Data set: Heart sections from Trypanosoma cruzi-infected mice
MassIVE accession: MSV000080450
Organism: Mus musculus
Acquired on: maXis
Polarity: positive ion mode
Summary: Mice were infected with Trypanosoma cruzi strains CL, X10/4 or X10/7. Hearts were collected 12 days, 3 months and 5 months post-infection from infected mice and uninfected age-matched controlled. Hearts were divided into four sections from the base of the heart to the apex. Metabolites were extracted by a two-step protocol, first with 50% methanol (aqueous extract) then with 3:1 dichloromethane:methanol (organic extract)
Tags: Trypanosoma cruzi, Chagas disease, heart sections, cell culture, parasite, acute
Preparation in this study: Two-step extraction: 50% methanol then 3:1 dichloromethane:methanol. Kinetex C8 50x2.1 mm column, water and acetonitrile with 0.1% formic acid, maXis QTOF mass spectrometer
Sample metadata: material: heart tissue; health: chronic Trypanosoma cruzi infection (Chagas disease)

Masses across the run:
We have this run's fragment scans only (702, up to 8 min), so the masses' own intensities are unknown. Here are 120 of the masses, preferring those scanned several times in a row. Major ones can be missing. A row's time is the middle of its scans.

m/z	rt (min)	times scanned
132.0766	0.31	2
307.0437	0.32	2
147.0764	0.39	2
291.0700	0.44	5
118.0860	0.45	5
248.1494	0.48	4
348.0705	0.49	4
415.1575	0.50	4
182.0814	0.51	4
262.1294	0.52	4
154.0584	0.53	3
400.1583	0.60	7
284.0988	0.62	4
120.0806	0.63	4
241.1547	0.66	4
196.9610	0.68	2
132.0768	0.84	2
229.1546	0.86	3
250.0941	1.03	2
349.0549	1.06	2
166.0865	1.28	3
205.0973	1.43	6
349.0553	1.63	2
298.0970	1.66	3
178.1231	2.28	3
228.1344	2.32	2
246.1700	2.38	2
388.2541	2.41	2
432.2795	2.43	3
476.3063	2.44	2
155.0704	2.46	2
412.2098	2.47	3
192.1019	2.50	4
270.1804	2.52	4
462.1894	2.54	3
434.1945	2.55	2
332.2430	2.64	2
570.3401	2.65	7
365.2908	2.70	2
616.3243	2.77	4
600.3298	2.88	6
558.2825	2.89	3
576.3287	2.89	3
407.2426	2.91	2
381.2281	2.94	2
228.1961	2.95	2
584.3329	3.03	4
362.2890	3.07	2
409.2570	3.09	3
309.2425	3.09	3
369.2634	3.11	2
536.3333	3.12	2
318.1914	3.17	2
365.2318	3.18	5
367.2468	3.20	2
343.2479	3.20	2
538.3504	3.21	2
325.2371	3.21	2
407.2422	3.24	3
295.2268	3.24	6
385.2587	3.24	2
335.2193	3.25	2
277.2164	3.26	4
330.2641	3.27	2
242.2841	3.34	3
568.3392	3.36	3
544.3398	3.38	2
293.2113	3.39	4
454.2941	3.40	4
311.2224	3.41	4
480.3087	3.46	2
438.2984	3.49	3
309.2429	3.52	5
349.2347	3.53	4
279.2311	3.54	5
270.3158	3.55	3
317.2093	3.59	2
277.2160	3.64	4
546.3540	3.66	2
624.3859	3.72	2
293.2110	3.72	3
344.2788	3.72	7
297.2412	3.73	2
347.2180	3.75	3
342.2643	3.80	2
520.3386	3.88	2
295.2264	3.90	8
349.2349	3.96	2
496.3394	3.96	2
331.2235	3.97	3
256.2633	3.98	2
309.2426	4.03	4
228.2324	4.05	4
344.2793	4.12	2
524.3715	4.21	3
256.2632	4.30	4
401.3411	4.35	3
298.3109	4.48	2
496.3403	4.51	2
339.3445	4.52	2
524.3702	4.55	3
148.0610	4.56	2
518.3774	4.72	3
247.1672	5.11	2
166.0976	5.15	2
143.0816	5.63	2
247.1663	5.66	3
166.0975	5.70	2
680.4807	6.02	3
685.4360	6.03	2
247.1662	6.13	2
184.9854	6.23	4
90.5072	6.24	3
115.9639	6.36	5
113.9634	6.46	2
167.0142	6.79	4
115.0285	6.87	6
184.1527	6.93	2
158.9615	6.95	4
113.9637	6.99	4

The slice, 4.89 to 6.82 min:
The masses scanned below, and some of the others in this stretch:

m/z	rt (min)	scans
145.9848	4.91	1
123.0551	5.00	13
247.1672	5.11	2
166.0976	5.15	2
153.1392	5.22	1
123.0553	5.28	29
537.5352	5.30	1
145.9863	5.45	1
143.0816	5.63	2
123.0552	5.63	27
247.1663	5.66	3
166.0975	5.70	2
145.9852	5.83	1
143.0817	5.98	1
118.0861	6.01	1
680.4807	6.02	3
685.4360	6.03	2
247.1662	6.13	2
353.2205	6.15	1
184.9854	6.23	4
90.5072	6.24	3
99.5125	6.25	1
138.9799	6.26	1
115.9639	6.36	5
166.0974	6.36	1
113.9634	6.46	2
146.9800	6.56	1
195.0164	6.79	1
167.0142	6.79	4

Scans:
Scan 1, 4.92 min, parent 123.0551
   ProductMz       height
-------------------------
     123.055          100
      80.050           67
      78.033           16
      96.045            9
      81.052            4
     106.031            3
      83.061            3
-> Nicotinamide, NC(=O)c1cccnc1; C6H6N2O, [M+H]+. No standard was run. (p = 0.90). Class: Pyridines and derivatives.
Peak formulas, by exact mass: 78.033 C5H4N+ (CH3NO lost) | 80.050 C5H6N+ (HNCO lost) | 96.045 C5H6NO+ (HCN lost) | 123.055 C6H7N2O+ precursor
Possible structures for C6H6N2O [M+H]+ (probability): Nicotinamide, NC(=O)c1cccnc1 (0.90) | not listed (0.10)

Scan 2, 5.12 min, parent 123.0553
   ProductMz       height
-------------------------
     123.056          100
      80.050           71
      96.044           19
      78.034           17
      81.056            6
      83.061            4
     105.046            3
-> Nicotinamide, NC(=O)c1cccnc1; C6H6N2O, [M+H]+. No standard was run. (p = 0.90). Class: Pyridines and derivatives.
Peak formulas, by exact mass: 78.034 C5H4N+ (CH3NO lost) | 80.050 C5H6N+ (HNCO lost) | 96.044 C5H6NO+ (HCN lost) | 123.056 C6H7N2O+ precursor
Possible structures for C6H6N2O [M+H]+ (probability): Nicotinamide, NC(=O)c1cccnc1 (0.90) | not listed (0.10)

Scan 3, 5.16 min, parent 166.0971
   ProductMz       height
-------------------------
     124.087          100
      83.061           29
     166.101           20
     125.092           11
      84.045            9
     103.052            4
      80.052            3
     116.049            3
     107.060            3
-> C8H12N3O+; most likely C8H11N3O as [M+H]+. No structure assigned. (p = 0.94). Class: Organonitrogen compounds.
Peak formulas, by exact mass: 83.061 C4H7N2+ (C4H5NO lost) | 84.045 C4H6NO+ (C4H6N2 lost) | 124.087 C6H10N3+ (C2H2O lost)
Possible structures for C8H11N3O [M+H]+ (probability): N-(4,6-dimethylpyrimidin-2-yl)acetamide, CC(=O)Nc1nc(C)cc(C)n1 (0.05) | N-(2,5-dimethylpyrimidin-4-yl)acetamide, CC(=O)Nc1nc(C)ncc1C (in silico) (0.05) | not listed (0.90)

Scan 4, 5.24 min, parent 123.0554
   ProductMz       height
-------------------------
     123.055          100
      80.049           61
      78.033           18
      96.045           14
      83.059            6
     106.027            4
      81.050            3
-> Nicotinamide, NC(=O)c1cccnc1; C6H6N2O, [M+H]+. No standard was run. (p = 0.90). Class: Pyridines and derivatives.
Peak formulas, by exact mass: 78.033 C5H4N+ (CH3NO lost) | 80.049 C5H6N+ (HNCO lost) | 96.045 C5H6NO+ (HCN lost) | 106.027 C6H4NO+ (NH3 lost) | 123.055 C6H7N2O+ precursor
Possible structures for C6H6N2O [M+H]+ (probability): Nicotinamide, NC(=O)c1cccnc1 (0.90) | not listed (0.10)

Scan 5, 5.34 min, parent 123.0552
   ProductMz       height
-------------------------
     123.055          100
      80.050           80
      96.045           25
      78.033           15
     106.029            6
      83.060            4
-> Nicotinamide, NC(=O)c1cccnc1; C6H6N2O, [M+H]+. No standard was run. (p = 0.90). Class: Pyridines and derivatives.
Peak formulas, by exact mass: 78.033 C5H4N+ (CH3NO lost) | 80.050 C5H6N+ (HNCO lost) | 96.045 C5H6NO+ (HCN lost) | 106.029 C6H4NO+ (NH3 lost) | 123.055 C6H7N2O+ precursor
Possible structures for C6H6N2O [M+H]+ (probability): Nicotinamide, NC(=O)c1cccnc1 (0.90) | not listed (0.10)

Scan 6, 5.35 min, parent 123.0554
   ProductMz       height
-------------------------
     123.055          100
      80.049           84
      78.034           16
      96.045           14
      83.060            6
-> Nicotinamide, NC(=O)c1cccnc1; C6H6N2O, [M+H]+. No standard was run. (p = 0.90). Class: Pyridines and derivatives.
Peak formulas, by exact mass: 78.034 C5H4N+ (CH3NO lost) | 80.049 C5H6N+ (HNCO lost) | 96.045 C5H6NO+ (HCN lost) | 123.055 C6H7N2O+ precursor
Possible structures for C6H6N2O [M+H]+ (probability): Nicotinamide, NC(=O)c1cccnc1 (0.90) | not listed (0.10)

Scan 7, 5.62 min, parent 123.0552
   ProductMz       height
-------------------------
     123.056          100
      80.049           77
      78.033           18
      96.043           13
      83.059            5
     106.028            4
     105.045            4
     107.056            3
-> [M+H]+ of C6H6N2O, probably Nicotinamide, NC(=O)c1cccnc1. (p = 0.89). Class: Pyridines and derivatives.
Peak formulas, by exact mass: 78.033 C5H4N+ (CH3NO lost) | 80.049 C5H6N+ (HNCO lost) | 96.043 C5H6NO+ (HCN lost) | 105.045 C6H5N2+ (H2O lost) | 106.028 C6H4NO+ (NH3 lost) | 123.056 C6H7N2O+ precursor
Possible structures for C6H6N2O [M+H]+ (probability): Nicotinamide, NC(=O)c1cccnc1 (0.89) | not listed (0.11)

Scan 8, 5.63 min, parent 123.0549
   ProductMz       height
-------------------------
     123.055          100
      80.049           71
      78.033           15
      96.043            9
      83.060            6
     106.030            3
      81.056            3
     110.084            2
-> [M+H]+ of C6H6N2O, probably Nicotinamide, NC(=O)c1cccnc1. (p = 0.89). Class: Pyridines and derivatives.
Peak formulas, by exact mass: 78.033 C5H4N+ (CH3NO lost) | 80.049 C5H6N+ (HNCO lost) | 96.043 C5H6NO+ (HCN lost) | 106.030 C6H4NO+ (NH3 lost) | 123.055 C6H7N2O+ precursor
Possible structures for C6H6N2O [M+H]+ (probability): Nicotinamide, NC(=O)c1cccnc1 (0.89) | not listed (0.11)

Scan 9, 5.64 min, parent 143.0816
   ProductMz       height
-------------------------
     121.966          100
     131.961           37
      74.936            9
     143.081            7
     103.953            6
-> C6H11N2O2+; most likely C6H10N2O2 as [M+H]+. No structure assigned. Some main peaks are unassigned, so the spectrum may be mixed.

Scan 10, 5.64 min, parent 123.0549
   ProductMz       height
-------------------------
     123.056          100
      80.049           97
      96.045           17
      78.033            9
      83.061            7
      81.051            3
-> [M+H]+ of C6H6N2O, probably Nicotinamide, NC(=O)c1cccnc1. (p = 0.89). Class: Pyridines and derivatives.
Peak formulas, by exact mass: 78.033 C5H4N+ (CH3NO lost) | 80.049 C5H6N+ (HNCO lost) | 96.045 C5H6NO+ (HCN lost) | 123.056 C6H7N2O+ precursor
Possible structures for C6H6N2O [M+H]+ (probability): Nicotinamide, NC(=O)c1cccnc1 (0.89) | not listed (0.11)

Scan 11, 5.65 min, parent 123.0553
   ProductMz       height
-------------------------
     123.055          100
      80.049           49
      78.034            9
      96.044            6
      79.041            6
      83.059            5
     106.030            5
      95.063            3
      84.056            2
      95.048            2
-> [M+H]+ of C6H6N2O, probably Nicotinamide, NC(=O)c1cccnc1. (p = 0.88). Class: Pyridines and derivatives.
Peak formulas, by exact mass: 78.034 C5H4N+ (CH3NO lost) | 80.049 C5H6N+ (HNCO lost) | 96.044 C5H6NO+ (HCN lost) | 106.030 C6H4NO+ (NH3 lost) | 123.055 C6H7N2O+ precursor
Possible structures for C6H6N2O [M+H]+ (probability): Nicotinamide, NC(=O)c1cccnc1 (0.88) | not listed (0.12)

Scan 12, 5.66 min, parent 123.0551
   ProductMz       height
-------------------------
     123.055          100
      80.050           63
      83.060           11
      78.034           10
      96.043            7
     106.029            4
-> [M+H]+ of C6H6N2O, probably Nicotinamide, NC(=O)c1cccnc1. (p = 0.88). Class: Pyridines and derivatives.
Peak formulas, by exact mass: 78.034 C5H4N+ (CH3NO lost) | 80.050 C5H6N+ (HNCO lost) | 96.043 C5H6NO+ (HCN lost) | 106.029 C6H4NO+ (NH3 lost) | 123.055 C6H7N2O+ precursor
Possible structures for C6H6N2O [M+H]+ (probability): Nicotinamide, NC(=O)c1cccnc1 (0.88) | not listed (0.12)

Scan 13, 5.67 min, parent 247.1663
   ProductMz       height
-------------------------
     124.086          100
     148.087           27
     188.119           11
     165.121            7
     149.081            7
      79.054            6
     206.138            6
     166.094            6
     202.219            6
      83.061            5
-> Ion formula C12H19N6+; adduct and structure open. This scan alone may not settle the call. (p = 0.90).
Peak formulas, by exact mass: 79.054 C6H7+ (C6H12N6 lost) | 83.061 C4H7N2+ (C8H12N4 lost) | 124.086 C6H10N3+ (C6H9N3 lost) | 148.087 C8H10N3+ (C4H9N3 lost) | 149.081 C7H9N4+ (C5H10N2 lost) | 188.119 C11H14N3+ (CH5N3 lost) | 206.138 C10H16N5+ (C2H3N lost)

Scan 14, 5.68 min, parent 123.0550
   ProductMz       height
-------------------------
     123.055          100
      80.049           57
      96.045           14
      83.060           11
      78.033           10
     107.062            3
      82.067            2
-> [M+H]+ of C6H6N2O, probably Nicotinamide, NC(=O)c1cccnc1. (p = 0.88). Class: Pyridines and derivatives.
Peak formulas, by exact mass: 78.033 C5H4N+ (CH3NO lost) | 80.049 C5H6N+ (HNCO lost) | 96.045 C5H6NO+ (HCN lost) | 123.055 C6H7N2O+ precursor
Possible structures for C6H6N2O [M+H]+ (probability): Nicotinamide, NC(=O)c1cccnc1 (0.88) | not listed (0.12)

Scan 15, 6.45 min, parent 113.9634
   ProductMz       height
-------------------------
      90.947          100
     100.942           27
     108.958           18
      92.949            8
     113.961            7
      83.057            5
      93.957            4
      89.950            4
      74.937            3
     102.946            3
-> Reads as inorganic or metal-containing ion. (p = 0.80)

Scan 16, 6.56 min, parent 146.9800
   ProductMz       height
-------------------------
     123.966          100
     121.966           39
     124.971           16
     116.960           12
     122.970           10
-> Reads as inorganic or metal-containing ion. This scan alone may not settle the call. (p = 0.74)

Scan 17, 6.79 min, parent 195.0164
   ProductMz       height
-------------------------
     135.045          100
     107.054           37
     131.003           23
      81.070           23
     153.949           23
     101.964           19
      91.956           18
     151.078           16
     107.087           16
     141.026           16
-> No formula scored well. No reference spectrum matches.

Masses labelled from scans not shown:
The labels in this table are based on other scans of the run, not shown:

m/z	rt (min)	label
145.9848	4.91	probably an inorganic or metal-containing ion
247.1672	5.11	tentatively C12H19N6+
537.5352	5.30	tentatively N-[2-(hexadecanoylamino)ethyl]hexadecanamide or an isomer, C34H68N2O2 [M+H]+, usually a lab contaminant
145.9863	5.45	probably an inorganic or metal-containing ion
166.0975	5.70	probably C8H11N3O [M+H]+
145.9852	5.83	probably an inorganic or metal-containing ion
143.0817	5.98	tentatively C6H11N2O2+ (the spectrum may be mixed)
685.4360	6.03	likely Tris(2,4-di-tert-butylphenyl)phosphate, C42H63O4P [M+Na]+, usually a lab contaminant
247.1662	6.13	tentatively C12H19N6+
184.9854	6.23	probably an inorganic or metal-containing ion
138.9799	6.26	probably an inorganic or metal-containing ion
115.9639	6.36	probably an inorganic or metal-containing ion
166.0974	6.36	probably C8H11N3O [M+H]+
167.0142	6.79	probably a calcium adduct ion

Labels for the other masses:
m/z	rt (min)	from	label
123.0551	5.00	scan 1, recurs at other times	Nicotinamide, C6H6N2O [M+H]+ (perhaps background, or a peak's tail)
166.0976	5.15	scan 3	probably C8H11N3O [M+H]+
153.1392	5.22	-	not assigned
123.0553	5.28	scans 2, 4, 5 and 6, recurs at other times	Nicotinamide, C6H6N2O [M+H]+ (perhaps background, or a peak's tail)
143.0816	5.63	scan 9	probably C6H10N2O2 [M+H]+ (the spectrum may be mixed)
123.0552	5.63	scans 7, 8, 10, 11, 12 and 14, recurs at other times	likely Nicotinamide, C6H6N2O [M+H]+ (perhaps background, or a peak's tail)
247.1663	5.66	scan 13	probably C12H19N6+
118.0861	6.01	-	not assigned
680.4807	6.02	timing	probably [M+NH4]+ of the molecule that gives 685.4360 (likely Tris(2,4-di-tert-butylphenyl)phosphate), usually a lab contaminant
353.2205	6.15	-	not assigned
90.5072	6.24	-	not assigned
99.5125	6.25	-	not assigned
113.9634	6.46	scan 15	probably an inorganic or metal-containing ion
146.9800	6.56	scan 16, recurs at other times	probably an inorganic or metal-containing ion (perhaps background, or a peak's tail)
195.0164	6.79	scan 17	not assigned

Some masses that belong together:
- At 6.03 min, 2 masses probably come from one molecule, likely Tris(2,4-di-tert-butylphenyl)phosphate (C42H63O4P), usually a lab contaminant: 685.4360 [M+Na]+ and 680.4807 [M+NH4]+.